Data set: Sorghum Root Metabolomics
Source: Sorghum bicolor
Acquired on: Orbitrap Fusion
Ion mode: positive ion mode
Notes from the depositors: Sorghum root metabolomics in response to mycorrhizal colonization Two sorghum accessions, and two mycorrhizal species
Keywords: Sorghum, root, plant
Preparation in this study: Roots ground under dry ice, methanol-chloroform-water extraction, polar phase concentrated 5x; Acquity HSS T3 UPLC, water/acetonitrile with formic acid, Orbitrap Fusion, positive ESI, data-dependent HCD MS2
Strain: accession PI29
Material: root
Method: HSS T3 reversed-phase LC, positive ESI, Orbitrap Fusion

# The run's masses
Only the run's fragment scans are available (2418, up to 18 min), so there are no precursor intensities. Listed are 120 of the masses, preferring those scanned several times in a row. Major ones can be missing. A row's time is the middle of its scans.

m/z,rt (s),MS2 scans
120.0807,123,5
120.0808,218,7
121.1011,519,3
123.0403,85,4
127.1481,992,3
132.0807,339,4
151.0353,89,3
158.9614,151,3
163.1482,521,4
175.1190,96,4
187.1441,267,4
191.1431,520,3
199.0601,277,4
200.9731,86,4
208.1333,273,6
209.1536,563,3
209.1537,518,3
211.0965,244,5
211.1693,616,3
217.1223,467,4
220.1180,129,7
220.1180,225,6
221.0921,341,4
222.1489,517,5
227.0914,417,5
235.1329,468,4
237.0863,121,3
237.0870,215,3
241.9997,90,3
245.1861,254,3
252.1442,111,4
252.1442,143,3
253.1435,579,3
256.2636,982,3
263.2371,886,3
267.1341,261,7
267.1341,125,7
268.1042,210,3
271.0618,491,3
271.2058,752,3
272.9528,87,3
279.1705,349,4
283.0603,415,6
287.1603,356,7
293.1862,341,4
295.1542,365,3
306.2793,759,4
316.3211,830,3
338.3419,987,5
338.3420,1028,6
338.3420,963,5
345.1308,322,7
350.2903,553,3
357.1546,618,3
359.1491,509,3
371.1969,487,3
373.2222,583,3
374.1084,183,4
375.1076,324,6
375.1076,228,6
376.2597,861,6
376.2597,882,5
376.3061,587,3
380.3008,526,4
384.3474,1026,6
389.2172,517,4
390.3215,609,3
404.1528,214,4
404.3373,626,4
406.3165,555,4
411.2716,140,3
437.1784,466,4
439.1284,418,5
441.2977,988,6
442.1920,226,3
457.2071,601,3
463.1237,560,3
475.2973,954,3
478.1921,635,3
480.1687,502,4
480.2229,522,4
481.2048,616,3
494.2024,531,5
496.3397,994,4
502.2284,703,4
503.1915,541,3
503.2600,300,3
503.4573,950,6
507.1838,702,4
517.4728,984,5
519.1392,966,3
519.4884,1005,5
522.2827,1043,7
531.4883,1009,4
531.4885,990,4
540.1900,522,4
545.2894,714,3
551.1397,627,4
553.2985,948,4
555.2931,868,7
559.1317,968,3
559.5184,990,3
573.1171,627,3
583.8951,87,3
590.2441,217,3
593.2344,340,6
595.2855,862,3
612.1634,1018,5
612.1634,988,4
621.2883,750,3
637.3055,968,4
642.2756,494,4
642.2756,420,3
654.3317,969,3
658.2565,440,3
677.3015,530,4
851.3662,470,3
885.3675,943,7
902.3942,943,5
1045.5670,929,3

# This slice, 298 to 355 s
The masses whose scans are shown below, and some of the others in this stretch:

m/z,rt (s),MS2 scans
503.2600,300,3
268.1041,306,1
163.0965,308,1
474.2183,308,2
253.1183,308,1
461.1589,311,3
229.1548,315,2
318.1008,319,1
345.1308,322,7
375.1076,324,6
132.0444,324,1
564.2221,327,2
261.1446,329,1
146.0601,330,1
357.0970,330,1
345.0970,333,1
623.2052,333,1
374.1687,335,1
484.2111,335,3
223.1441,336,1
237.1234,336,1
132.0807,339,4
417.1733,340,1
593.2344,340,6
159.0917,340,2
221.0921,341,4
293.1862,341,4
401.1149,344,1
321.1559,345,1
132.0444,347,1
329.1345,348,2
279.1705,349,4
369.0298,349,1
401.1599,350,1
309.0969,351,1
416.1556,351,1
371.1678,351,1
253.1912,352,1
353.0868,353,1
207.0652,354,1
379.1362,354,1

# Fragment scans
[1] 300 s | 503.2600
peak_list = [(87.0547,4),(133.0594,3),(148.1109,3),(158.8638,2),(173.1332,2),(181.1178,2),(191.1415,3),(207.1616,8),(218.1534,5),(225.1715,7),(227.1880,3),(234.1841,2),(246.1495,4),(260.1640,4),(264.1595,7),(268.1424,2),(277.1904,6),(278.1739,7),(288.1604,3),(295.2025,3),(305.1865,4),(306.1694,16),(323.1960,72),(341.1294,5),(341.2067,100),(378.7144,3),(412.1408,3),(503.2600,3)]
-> C23H39N2O10+; most likely C23H38N2O10 as [M+H]+. No structure assigned.
Peaks: 503.2600 = precursor; 341.2067 = C17H29N2O5+; 323.1960 = C17H27N2O4+; 306.1694 = C17H24NO4+; 278.1739 = C16H24NO3+; 277.1904 = C16H25N2O2+; 264.1595 = C15H22NO3+; 218.1534 = C14H20NO+; 87.0547 = C3H7N2O+

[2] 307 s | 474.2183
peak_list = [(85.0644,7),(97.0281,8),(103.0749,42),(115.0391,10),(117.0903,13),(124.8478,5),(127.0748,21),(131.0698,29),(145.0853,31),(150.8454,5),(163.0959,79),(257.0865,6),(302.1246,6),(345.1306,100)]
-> C18H36NO13+; most likely C18H32O13 as [M+NH4]+. No structure assigned.
Peaks: 257.0865 = C8H17O9+; 163.0959 = C7H15O4+; 145.0853 = C7H13O3+; 131.0698 = C6H11O3+; 127.0748 = C7H11O2+; 117.0903 = C6H13O2+; 115.0391 = C5H7O3+; 103.0749 = C5H11O2+; 97.0281 = C5H5O2+; 85.0644 = C5H9O+

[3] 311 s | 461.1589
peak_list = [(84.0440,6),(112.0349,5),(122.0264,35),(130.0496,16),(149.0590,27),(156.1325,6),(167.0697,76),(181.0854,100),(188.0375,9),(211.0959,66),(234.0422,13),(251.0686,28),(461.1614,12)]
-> Ion formula C19H29N2O9S+; adduct and structure open.
Peaks: 461.1614 = precursor; 234.0422 = C8H12NO5S+; 211.0959 = C11H15O4+; 188.0375 = C7H10NO3S+; 181.0854 = C10H13O3+; 167.0697 = C9H11O3+; 149.0590 = C9H9O2+; 130.0496 = C5H8NO3+; 122.0264 = C3H8NO2S+; 84.0440 = C4H6NO+

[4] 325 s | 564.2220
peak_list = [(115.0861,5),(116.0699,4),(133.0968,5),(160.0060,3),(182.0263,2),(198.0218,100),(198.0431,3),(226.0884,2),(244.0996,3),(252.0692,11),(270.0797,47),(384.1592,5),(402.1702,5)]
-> By mass alone: 133.0968 C5H13N2O2+, 115.0861 C5H11N2O+.

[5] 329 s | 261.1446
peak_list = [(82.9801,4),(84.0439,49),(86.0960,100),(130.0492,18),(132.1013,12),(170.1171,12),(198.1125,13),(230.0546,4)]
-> Neutral formula C11H20N2O5 ([M+H]+); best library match gamma-Glutamylleucine, SMILES OC(=O)C(CC(C)C)NC(=O)CCC(N)C(=O)O. No standard was run, so an isomer is possible. Compound class: Organic acids and derivatives > Carboxylic acids and derivatives.
Peaks: 198.1125 = C10H16NO3+; 170.1171 = C9H16NO2+; 132.1013 = C6H14NO2+; 130.0492 = C5H8NO3+; 86.0960 = C5H12N+; 84.0439 = C4H6NO+

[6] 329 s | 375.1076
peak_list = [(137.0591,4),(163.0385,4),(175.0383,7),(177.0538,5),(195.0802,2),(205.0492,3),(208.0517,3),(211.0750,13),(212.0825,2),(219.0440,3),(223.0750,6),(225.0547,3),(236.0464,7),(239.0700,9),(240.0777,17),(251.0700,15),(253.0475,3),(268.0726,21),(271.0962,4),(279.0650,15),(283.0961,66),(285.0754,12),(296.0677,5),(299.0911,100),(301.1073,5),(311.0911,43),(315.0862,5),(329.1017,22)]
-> C19H19O8+; most likely C19H18O8 as [M+H]+. No structure assigned.
Ranked candidates for C19H18O8 [M+H]+: 0.16 COc1cc(C2Oc3c(OC)cc(C(=O)C(=O)O)cc3C2CO)ccc1O (in silico); 0.84 none of these
Peaks: 329.1017 = C18H17O6+; 315.0862 = C17H15O6+; 311.0911 = C18H15O5+; 299.0911 = C17H15O5+; 285.0754 = C16H13O5+; 283.0961 = C17H15O4+; 279.0650 = C17H11O4+; 271.0962 = C16H15O4+; 268.0726 = C16H12O4+•; 251.0700 = C16H11O3+; 240.0777 = C15H12O3+•; 239.0700 = C15H11O3+; 223.0750 = C15H11O2+; 211.0750 = C14H11O2+; 177.0538 = C10H9O3+; 175.0383 = C10H7O3+

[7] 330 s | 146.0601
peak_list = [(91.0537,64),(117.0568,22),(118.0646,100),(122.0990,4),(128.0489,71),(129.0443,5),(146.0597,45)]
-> Ion formula C9H8NO+; adduct and structure open. Possibly formed in the source.
Peaks: 146.0597 = precursor; 128.0489 = C9H6N+; 118.0646 = C8H8N+; 117.0568 = C8H7N+•; 91.0537 = C7H7+

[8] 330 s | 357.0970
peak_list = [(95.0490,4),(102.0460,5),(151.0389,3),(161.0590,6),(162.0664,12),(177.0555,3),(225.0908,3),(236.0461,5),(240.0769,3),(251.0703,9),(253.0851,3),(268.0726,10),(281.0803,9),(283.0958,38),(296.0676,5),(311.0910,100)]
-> Ion formula C19H17O7+; adduct and structure open.
Peaks: 311.0910 = C18H15O5+; 283.0958 = C17H15O4+; 281.0803 = C17H13O4+; 251.0703 = C16H11O3+; 162.0664 = C10H10O2+•; 161.0590 = C10H9O2+

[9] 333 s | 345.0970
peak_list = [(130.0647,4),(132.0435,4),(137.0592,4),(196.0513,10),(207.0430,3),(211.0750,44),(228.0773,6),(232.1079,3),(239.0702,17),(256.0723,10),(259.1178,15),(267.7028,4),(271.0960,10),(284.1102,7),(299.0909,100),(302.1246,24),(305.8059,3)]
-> C18H17O7+; most likely C18H16O7 as [M+H]+. No structure assigned. Likely class: 2-arylbenzofuran flavonoids.
Ranked candidates for C18H16O7 [M+H]+: 0.16 COc1cc(-c2oc3cc(OC)c(O)cc3c2CC(=O)O)ccc1O (in silico); 0.07 COc1cc(C=O)cc(-c2cc(C=CC(=O)O)cc(OC)c2O)c1O; 0.77 none of these
Peaks: 299.0909 = C17H15O5+; 271.0960 = C16H15O4+; 239.0702 = C15H11O3+; 211.0750 = C14H11O2+; 137.0592 = C8H9O2+

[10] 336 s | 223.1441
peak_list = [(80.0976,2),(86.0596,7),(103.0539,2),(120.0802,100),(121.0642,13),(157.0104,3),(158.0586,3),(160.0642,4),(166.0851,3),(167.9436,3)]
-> Ion formula C12H19N2O2+; adduct and structure open.
Peaks: 121.0642 = C8H9O+; 120.0802 = C8H10N+; 86.0596 = C4H8NO+

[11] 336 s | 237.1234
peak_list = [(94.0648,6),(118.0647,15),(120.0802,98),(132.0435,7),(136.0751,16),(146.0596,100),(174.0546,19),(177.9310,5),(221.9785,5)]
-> Ion formula C12H17N2O3+; adduct and structure open.
Peaks: 174.0546 = C10H8NO2+; 146.0596 = C9H8NO+; 136.0751 = C8H10NO+; 132.0435 = C8H6NO+; 120.0802 = C8H10N+; 118.0647 = C8H8N+; 94.0648 = C6H8N+

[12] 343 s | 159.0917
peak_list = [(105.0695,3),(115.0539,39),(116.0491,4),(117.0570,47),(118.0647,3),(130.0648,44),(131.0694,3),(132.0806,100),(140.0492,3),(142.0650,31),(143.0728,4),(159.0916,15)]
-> C10H11N2+; most likely C10H10N2 as [M+H]+. No structure assigned. Likely class: Indoles and derivatives.
Ranked candidates for C10H10N2 [M+H]+: 0.39 1,2,3,4-tetrahydropyrrolo[2,3-b]indole, c1ccc2c3c([nH]c2c1)NCC3; 0.10 3-(aziridin-2-yl)-1H-indole, c1ccc2c(C3CN3)c[nH]c2c1; 0.06 2-(1H-indol-3-yl)ethanimine, N=CCc1c[nH]c2ccccc12; 0.45 none of these
Peaks: 159.0916 = precursor; 142.0650 = C10H8N+; 132.0806 = C9H10N+; 130.0648 = C9H8N+; 117.0570 = C8H7N+•; 115.0539 = C9H7+

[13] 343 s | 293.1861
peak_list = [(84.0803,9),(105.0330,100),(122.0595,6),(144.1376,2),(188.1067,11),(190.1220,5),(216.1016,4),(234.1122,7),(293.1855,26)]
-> C16H25N2O3+; most likely C16H25N2O3 as [M]+. No structure assigned.
Ranked candidates for C16H25N2O3 [M]+: 0.15 C[N+](C)(C)CCCCC(NC(=O)c1ccccc1)C(=O)O (in silico); 0.85 none of these
Peaks: 293.1855 = precursor; 234.1122 = C13H16NO3+; 216.1016 = C13H14NO2+; 190.1220 = C12H16NO+; 188.1067 = C12H14NO+; 122.0595 = C7H8NO+; 105.0330 = C7H5O+; 84.0803 = C5H10N+

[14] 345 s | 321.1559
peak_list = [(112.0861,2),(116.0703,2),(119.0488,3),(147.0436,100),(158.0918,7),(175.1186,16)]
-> C15H21N4O4+; most likely C15H20N4O4 as [M+H]+. No structure assigned.
Ranked candidates for C15H20N4O4 [M+H]+: 0.11 N=C(N)NCCCC(NC(=O)C=Cc1ccc(O)cc1)C(=O)O (in silico); 0.04 NC(N)=NCCCC(N)C(=O)OC(=O)C=Cc1ccc(O)cc1; 0.04 N=C(NCCCC(N)C(=O)O)NC(=O)C=Cc1ccc(O)cc1 (in silico); 0.81 none of these
Peaks: 175.1186 = C6H15N4O2+; 158.0918 = C6H12N3O2+; 147.0436 = C9H7O2+

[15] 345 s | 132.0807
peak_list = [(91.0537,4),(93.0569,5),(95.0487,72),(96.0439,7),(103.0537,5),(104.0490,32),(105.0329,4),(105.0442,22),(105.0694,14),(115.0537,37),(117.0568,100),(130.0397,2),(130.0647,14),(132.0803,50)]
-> Ion formula C9H10N+; adduct and structure open. Possibly formed in the source.
Peaks: 132.0803 = precursor; 117.0568 = C8H7N+•; 115.0537 = C9H7+; 105.0694 = C8H9+; 104.0490 = C7H6N+; 103.0537 = C8H7+

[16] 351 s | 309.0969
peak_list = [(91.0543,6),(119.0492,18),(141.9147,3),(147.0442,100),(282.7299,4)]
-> Ion formula C15H17O7+; adduct and structure open. Likely class: Cinnamic acids and derivatives.
Peaks: 147.0442 = C9H7O2+; 119.0492 = C8H7O+; 91.0543 = C7H7+

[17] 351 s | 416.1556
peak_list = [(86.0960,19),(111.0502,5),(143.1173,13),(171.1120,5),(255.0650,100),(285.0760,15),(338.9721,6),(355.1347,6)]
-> By mass alone: 171.1120 C8H15N2O2+, 143.1173 C7H15N2O+, 86.0960 C5H12N+. Commonly read as 86.0960 (leucine or isoleucine immonium), though other structures fit.

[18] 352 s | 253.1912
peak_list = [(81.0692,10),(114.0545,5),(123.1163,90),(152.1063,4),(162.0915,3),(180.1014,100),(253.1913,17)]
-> C14H25N2O2+; most likely C14H24N2O2 as [M+H]+. No structure assigned.
Ranked candidates for C14H24N2O2 [M+H]+: 0.34 CC1CC(=O)N(C2CC(C)(C)NC(C)(C)C2)C1=O; 0.15 1-(2,2,6,6-tetramethylpiperidin-4-yl)piperidine-2,6-dione, CC1(C)CC(N2C(=O)CCCC2=O)CC(C)(C)N1; 0.51 none of these
Peaks: 253.1913 = precursor; 180.1014 = C10H14NO2+; 123.1163 = C9H15+; 114.0545 = C5H8NO2+; 81.0692 = C6H9+

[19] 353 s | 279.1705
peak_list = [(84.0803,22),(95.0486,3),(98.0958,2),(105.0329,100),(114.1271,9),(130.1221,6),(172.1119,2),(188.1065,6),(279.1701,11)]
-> Ion formula C15H23N2O3+; adduct and structure open.
Ranked candidates for C15H22N2O3 [M+H]+: 0.07 ethyl (2S)-6-amino-2-benzamidohexanoate, CCOC(=O)C(CCCCN)NC(=O)c1ccccc1; 0.06 CN(C)CCCCC(NC(=O)c1ccccc1)C(=O)O (in silico); 0.87 none of these
Peaks: 279.1701 = precursor; 188.1065 = C12H14NO+; 130.1221 = C7H16NO+; 114.1271 = C7H16N+; 105.0329 = C7H5O+; 84.0803 = C5H10N+

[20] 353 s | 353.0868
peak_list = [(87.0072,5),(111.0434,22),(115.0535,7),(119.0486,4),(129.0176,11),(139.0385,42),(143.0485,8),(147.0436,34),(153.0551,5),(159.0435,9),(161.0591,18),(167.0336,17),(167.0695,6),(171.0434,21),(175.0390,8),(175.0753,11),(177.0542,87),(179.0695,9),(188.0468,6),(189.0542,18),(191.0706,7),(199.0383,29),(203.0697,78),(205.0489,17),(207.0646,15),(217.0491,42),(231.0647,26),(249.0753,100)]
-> C16H17O9+; most likely C16H16O9 as [M+H]+. No structure assigned.
Peaks: 249.0753 = C13H13O5+; 231.0647 = C13H11O4+; 217.0491 = C12H9O4+; 207.0646 = C11H11O4+; 205.0489 = C11H9O4+; 203.0697 = C12H11O3+; 199.0383 = C12H7O3+; 189.0542 = C11H9O3+; 179.0695 = C10H11O3+; 177.0542 = C10H9O3+; 175.0753 = C11H11O2+; 175.0390 = C10H7O3+; 171.0434 = C11H7O2+; 167.0695 = C9H11O3+; 167.0336 = C8H7O4+; 161.0591 = C10H9O2+; 159.0435 = C10H7O2+; 147.0436 = C9H7O2+; 143.0485 = C10H7O+; 139.0385 = C7H7O3+; 129.0176 = C5H5O4+; 119.0486 = C8H7O+; 115.0535 = C9H7+; 111.0434 = C6H7O2+; 87.0072 = C3H3O3+

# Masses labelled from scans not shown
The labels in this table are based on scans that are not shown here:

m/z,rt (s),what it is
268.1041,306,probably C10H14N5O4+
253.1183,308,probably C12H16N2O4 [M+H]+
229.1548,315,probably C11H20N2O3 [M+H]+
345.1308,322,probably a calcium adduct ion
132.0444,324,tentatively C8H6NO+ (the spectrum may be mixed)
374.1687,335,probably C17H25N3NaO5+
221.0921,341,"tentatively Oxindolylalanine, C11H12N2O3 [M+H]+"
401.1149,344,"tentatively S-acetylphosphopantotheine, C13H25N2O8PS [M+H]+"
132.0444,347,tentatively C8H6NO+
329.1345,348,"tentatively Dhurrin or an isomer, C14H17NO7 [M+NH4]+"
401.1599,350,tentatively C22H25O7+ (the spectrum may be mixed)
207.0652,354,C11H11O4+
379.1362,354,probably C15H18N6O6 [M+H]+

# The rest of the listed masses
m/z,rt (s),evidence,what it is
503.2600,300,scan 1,probably C23H38N2O10 [M+H]+
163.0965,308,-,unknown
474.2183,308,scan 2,probably C18H32O13 [M+NH4]+
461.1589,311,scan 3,C19H29N2O9S+
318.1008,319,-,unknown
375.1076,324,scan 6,probably C19H18O8 [M+H]+
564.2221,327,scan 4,unknown
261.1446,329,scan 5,"putatively gamma-Glutamylleucine or an isomer, C11H20N2O5 [M+H]+"
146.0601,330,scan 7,C9H8NO+
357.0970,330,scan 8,C19H17O7+
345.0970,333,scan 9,probably C18H16O7 [M+H]+
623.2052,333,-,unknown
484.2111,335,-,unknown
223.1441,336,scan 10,C12H19N2O2+
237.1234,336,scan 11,C12H17N2O3+
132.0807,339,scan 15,C9H10N+
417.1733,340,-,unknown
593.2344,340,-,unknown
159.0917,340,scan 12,probably C10H10N2 [M+H]+
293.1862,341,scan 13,probably C16H25N2O3 [M]+
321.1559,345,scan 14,probably C15H20N4O4 [M+H]+
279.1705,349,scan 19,C15H23N2O3+
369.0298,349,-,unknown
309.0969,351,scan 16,C15H17O7+
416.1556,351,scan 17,unknown
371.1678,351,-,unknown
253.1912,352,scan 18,probably C14H24N2O2 [M+H]+
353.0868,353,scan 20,probably C16H16O9 [M+H]+